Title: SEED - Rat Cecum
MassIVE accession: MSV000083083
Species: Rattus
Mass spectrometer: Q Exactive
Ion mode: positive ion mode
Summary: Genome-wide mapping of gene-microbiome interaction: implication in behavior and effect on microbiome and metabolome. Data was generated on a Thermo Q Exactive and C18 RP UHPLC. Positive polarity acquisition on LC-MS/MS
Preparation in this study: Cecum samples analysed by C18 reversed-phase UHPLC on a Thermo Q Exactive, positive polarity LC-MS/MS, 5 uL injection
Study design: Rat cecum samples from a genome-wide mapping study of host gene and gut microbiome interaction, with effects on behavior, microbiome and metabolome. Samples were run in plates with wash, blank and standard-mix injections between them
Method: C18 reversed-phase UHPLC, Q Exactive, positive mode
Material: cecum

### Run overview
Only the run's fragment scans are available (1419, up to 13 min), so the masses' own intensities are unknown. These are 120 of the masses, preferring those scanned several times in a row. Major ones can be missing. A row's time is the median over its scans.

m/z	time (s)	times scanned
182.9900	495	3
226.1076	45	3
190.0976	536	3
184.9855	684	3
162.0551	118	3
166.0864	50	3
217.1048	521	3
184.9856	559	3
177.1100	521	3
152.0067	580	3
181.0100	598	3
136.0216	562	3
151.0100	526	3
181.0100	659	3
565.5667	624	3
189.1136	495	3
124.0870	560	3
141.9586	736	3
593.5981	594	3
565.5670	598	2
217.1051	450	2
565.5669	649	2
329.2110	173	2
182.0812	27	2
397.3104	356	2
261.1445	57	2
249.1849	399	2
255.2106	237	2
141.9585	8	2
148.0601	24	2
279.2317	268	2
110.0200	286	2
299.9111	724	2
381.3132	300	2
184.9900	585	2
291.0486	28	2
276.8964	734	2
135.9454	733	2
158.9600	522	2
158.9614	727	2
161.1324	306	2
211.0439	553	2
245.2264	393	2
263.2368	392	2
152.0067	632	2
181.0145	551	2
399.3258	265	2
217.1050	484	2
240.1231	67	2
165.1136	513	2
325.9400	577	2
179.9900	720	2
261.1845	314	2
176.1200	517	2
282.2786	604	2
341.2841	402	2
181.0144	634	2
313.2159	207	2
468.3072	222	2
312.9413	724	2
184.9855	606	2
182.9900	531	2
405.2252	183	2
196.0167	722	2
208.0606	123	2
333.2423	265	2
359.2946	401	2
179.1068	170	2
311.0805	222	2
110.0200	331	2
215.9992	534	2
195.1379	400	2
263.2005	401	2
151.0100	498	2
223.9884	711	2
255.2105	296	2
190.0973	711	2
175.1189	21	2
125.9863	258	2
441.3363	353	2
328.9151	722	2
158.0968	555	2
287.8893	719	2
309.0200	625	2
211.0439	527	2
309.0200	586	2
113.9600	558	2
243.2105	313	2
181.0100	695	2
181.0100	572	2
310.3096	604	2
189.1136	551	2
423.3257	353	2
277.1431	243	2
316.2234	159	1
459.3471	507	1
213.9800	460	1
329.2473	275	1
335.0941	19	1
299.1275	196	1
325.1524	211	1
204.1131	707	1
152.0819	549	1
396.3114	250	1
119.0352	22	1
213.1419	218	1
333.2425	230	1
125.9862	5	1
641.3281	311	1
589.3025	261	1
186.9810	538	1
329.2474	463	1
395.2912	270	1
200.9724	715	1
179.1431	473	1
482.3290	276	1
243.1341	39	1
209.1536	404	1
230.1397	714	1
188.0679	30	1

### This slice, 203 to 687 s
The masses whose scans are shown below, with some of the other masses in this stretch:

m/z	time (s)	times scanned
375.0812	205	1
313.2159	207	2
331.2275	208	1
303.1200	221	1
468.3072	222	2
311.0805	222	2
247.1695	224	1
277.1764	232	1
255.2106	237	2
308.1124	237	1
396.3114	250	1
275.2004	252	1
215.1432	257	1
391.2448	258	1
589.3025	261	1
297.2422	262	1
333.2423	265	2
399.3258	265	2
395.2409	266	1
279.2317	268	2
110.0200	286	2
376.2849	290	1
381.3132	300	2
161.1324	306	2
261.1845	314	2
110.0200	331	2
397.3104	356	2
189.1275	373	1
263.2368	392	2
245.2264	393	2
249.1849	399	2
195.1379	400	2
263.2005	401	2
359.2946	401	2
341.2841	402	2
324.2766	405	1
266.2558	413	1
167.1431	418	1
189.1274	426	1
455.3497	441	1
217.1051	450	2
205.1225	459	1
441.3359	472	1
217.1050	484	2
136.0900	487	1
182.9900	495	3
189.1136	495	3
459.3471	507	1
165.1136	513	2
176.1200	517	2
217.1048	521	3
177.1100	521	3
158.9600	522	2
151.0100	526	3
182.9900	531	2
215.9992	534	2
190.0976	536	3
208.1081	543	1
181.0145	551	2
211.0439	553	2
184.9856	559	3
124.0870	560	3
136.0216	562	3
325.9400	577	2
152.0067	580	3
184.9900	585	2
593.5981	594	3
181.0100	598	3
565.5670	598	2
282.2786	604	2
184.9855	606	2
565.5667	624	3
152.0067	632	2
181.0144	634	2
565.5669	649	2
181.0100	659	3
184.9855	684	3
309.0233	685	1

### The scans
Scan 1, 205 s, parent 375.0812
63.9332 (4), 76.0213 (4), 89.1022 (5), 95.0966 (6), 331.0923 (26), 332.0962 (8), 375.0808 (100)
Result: Formula candidates: C18H16FN2O4S+ 0.19. Precursor loses CO2 to 331.0923.

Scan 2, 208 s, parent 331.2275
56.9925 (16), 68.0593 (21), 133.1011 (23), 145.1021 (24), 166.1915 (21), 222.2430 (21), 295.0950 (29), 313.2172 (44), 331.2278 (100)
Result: Ion formula C21H31O3+; adduct and structure open. This scan alone may not settle the call.

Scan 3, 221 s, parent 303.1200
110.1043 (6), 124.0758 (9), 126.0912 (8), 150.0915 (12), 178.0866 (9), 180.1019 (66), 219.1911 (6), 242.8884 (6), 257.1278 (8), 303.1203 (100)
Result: Ion formula C15H20NaO5+; adduct and structure open. Another ion of the same compound would help confirm this.

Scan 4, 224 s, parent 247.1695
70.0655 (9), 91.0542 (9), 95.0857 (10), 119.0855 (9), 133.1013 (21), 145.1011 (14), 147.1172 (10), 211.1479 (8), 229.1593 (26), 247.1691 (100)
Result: Precursor loses H2O to 229.1593, 2 H2O to 211.1479. Low-mass fragments fit 147.1172 C11H15+, 145.1011 C11H13+, 133.1013 C10H13+, 119.0855 C9H11+, 95.0857 C7H11+, 91.0542 C7H7+, 70.0655 C4H8N+. Possible markers: 91.0542 (benzyl or tropylium), 70.0655 (proline immonium).

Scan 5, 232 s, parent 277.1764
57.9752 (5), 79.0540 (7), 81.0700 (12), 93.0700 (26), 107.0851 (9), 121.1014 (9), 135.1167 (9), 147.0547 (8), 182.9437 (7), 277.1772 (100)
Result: Ion formula probably C15H26NaO3+.
Assigned peaks:
79.0540 = C6H7+ loss of C9H19NaO3
81.0700 = C6H9+ loss of C9H17NaO3
93.0700 = C7H9+ loss of C8H17NaO3
107.0851 = C8H11+ loss of C7H15NaO3
121.1014 = C9H13+ loss of C6H13NaO3
135.1167 = C10H15+ loss of C5H11NaO3
277.1772 = C15H26NaO3+ precursor

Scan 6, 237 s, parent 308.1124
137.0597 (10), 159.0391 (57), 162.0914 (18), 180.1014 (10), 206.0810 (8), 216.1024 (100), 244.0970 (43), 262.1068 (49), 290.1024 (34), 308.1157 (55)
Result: Precursor loses H2O to 290.1024, CH2O2 to 262.1068, CH2O2 + H2O to 244.0970.

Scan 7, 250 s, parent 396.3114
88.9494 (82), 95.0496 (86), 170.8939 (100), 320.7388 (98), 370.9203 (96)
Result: Ion formula probably C23H42NO4+.

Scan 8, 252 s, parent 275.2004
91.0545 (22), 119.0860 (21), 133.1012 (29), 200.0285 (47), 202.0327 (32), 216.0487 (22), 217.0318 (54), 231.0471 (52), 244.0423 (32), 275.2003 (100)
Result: Ion formula C18H27O2+; adduct and structure open. Much of the strong signal is not assigned to this ion.

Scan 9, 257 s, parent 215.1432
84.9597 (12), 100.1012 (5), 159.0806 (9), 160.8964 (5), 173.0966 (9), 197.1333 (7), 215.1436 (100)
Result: Ion formula C15H19O+; adduct and structure open.
Assigned peaks:
159.0806 = C11H11O+ loss of C4H8
173.0966 = C12H13O+ loss of C3H6
197.1333 = C15H17+ loss of H2O
215.1436 = C15H19O+ precursor

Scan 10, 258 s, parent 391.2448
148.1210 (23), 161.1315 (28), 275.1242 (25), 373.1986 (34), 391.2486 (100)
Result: Ion formula probably C21H36NaO5+.

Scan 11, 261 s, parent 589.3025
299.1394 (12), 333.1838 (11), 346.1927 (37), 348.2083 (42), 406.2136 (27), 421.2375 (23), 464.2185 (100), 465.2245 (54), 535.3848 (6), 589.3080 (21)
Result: Likely formula C33H40N4O6 ([M+H]+, ion C33H41N4O6+).
Assigned peaks:
299.1394 = C17H19N2O3+
406.2136 = C24H28N3O3+ loss of C9H13NO3
464.2185 = C26H30N3O5+ loss of C7H11NO
465.2245 = C26H31N3O5+•
589.3080 = C33H41N4O6+ precursor
Chance of each structure for C33H40N4O6 [M+H]+:
0.13 CC=C1C(=CC2=NC(=Cc3[nH]c(CC4NC(=O)C(CC)=C4C)c(C)c3CCC(=O)O)C(CCC(=O)O)=C2C)NC(=O)C1C (in silico)
0.87 other

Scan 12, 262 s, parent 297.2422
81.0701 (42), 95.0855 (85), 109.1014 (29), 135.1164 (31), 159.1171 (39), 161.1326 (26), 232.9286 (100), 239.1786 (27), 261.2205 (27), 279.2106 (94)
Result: Ion formula probably C18H33O3+.
Assigned peaks:
81.0701 = C6H9+
95.0855 = C7H11+
109.1014 = C8H13+ loss of C10H20O3
135.1164 = C10H15+ loss of C8H18O3
159.1171 = C12H15+
161.1326 = C12H17+
261.2205 = C18H29O+ loss of 2 H2O

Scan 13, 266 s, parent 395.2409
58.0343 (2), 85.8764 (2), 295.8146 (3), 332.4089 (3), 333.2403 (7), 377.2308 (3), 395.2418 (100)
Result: Ion formula probably C20H36NaO6+.

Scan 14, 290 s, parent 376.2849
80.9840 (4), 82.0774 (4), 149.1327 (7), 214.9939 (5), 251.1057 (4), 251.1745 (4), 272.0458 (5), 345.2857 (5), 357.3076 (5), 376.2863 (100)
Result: Ion formula probably C23H38NO3+.

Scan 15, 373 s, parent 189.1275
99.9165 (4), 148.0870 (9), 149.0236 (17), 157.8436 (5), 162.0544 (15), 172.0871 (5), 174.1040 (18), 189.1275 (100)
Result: Ion formula C13H17O+; adduct and structure open. This scan alone may not settle the call.

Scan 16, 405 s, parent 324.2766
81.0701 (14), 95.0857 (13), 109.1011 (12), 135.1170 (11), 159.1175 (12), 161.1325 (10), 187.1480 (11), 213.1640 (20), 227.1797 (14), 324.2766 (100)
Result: Ion formula probably C24H35+. The selected precursor is its M+1 isotope peak.

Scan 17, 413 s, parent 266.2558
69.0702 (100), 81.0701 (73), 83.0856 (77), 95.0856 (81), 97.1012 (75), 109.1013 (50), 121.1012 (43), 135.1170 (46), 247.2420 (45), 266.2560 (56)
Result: A weak lead: FA 18:1, C18H34O2, [M+H-H2O]+. The selected precursor is its M+1 isotope peak.

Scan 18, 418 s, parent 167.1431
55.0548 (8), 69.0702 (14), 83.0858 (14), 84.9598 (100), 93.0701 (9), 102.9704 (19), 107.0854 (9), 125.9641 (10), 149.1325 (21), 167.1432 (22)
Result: Ion formula C11H19O+; adduct and structure open. Much of the strong signal is not assigned to this ion.

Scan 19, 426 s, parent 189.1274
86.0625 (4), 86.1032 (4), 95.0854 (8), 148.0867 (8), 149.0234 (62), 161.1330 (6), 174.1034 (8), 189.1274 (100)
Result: Ion formula C13H17O+; adduct and structure open. This scan alone may not settle the call.

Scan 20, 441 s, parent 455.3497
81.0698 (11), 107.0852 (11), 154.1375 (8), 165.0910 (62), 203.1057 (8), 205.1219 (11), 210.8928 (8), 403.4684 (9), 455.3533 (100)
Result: Low-mass fragments fit 107.0852 C8H11+, 81.0698 C6H9+.

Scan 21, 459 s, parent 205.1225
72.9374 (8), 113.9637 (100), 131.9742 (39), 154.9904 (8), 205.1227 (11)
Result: Likely inorganic or metal-containing ion.

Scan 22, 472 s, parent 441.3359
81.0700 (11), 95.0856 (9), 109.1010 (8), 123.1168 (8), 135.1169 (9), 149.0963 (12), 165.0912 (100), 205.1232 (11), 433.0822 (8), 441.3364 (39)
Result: Tentatively 13'-hydroxy-alpha-tocotrienol, CC(=CCCC(C)=CCCC(C)=CCCC1(C)CCc2c(C)c(O)c(C)c(C)c2O1)CO or a related isomer (C29H44O3, [M+H]+). Likely class: Prenol lipids.
Assigned peaks:
81.0700 = C6H9+
95.0856 = C7H11+
109.1010 = C8H13+
123.1168 = C9H15+
135.1169 = C10H15+
149.0963 = C10H13O+
165.0912 = C10H13O2+
205.1232 = C13H17O2+
441.3364 = C29H45O3+ precursor
Chance of each structure for C29H44O3 [M+H]+:
0.34 13'-hydroxy-alpha-tocotrienol, CC(=CCCC(C)=CCCC(C)=CCCC1(C)CCc2c(C)c(O)c(C)c(C)c2O1)CO
0.06 Vatiquinone, CC(C)=CCCC(C)=CCCC(C)=CCCC(C)(O)CCC1=C(C)C(=O)C(C)=C(C)C1=O
0.60 other

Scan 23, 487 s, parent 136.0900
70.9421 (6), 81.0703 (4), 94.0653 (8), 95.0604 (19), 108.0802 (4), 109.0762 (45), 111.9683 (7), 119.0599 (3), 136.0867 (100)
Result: Low-mass fragments fit 81.0703 C6H9+.

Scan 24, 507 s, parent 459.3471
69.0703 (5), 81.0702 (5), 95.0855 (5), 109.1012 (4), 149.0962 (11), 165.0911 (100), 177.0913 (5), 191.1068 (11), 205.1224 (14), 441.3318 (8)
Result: Likely formula C29H46O4 ([M+H]+, ion C29H47O4+).
Assigned peaks:
69.0703 = C5H9+
81.0702 = C6H9+
95.0855 = C7H11+
109.1012 = C8H13+
149.0962 = C10H13O+
165.0911 = C10H13O2+
177.0913 = C11H13O2+
191.1068 = C12H15O2+
205.1224 = C13H17O2+
Chance of each structure for C29H46O4 [M+H]+:
0.09 CC(=CCCC(C)CCCC(C)CCCC1(C)CCc2c(C)c(O)c(C)c(C)c2O1)C(=O)O (in silico)
0.07 Cc1c(C)c2c(c(C=O)c1O)CCC(C)(C(=O)CCC(C)CCCC(C)CCCC(C)C)O2
0.04 Cc1c(C)c2c(c(C)c1OCCCCC(=O)O)CCC(C)(C=CCC(C)CCCC(C)C)O2
0.80 other

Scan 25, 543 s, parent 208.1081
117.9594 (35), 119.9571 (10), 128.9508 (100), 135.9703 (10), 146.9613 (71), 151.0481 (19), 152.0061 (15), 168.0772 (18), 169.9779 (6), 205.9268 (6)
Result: Ion formula probably C10H14N3O2+. Another ion of the same compound would help confirm this. Much of the strong signal is not assigned to this ion.

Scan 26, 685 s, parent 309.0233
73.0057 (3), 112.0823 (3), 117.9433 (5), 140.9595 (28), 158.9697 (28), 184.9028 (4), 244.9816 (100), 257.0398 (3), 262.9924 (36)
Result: Likely inorganic or metal-containing ion.

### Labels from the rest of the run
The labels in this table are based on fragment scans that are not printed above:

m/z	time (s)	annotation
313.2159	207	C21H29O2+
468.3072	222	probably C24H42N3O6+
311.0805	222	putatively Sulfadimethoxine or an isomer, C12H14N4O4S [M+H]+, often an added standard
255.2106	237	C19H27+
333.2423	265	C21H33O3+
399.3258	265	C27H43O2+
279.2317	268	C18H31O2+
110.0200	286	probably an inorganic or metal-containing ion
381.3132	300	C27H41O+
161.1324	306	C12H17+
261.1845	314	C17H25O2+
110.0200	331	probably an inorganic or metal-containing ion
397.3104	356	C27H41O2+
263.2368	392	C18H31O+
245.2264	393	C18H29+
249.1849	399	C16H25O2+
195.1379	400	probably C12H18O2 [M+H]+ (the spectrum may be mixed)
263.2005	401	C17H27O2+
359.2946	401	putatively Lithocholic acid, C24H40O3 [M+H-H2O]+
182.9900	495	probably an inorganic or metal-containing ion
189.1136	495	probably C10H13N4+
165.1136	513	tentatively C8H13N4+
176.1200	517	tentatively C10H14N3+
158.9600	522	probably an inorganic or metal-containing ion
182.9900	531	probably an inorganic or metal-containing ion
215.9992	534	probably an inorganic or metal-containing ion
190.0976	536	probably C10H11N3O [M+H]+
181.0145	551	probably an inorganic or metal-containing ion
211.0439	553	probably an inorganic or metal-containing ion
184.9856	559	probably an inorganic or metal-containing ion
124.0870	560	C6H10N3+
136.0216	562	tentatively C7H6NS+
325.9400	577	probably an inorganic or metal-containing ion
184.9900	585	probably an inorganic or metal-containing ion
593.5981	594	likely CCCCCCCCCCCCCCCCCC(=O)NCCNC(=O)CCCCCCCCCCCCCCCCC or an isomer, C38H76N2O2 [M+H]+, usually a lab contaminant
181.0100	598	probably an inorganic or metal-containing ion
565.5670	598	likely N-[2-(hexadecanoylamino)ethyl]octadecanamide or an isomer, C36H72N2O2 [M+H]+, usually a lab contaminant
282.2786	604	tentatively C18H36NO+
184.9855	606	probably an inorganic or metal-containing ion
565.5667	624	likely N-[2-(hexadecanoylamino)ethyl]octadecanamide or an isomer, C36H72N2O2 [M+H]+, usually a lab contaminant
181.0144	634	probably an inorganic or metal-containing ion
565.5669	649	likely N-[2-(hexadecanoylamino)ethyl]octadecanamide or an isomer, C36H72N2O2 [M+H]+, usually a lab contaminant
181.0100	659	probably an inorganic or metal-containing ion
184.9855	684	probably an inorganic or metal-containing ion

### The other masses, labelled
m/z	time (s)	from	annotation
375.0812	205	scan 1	unassigned
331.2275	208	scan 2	probably C21H31O3+
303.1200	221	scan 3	probably C15H20NaO5+
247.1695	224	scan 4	unassigned
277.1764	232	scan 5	tentatively C15H26NaO3+
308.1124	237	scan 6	unassigned
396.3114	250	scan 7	tentatively C23H42NO4+
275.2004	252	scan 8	probably C18H27O2+ (the spectrum may be mixed)
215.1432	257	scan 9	C15H19O+
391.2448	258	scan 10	tentatively C21H36NaO5+
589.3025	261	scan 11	probably C33H40N4O6 [M+H]+
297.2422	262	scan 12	tentatively C18H33O3+
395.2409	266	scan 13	tentatively C20H36NaO6+
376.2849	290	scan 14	tentatively C23H38NO3+
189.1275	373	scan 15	probably C13H17O+
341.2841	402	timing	probably [M+H-2H2O]+ of the molecule that gives 359.2946 (putatively Lithocholic acid)
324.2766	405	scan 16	perhaps an isotope peak of C24H35+
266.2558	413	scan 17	perhaps an isotope peak of C18H33O+
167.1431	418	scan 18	probably C11H19O+ (the spectrum may be mixed)
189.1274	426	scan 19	probably C13H17O+
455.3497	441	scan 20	unassigned
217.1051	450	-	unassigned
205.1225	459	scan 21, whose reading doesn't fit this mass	unassigned
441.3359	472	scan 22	tentatively 13'-hydroxy-alpha-tocotrienol or an isomer, C29H44O3 [M+H]+
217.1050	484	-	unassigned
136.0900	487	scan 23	unassigned
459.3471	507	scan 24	probably C29H46O4 [M+H]+
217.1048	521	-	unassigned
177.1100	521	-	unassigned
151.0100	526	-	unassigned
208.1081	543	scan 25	tentatively C10H14N3O2+ (the spectrum may be mixed)
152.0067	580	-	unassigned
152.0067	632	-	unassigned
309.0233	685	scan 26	probably an inorganic or metal-containing ion

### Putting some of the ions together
- At 401 s, 2 masses probably come from one molecule, putatively Lithocholic acid (C24H40O3): 359.2946 [M+H-H2O]+ and 341.2841 [M+H-2H2O]+.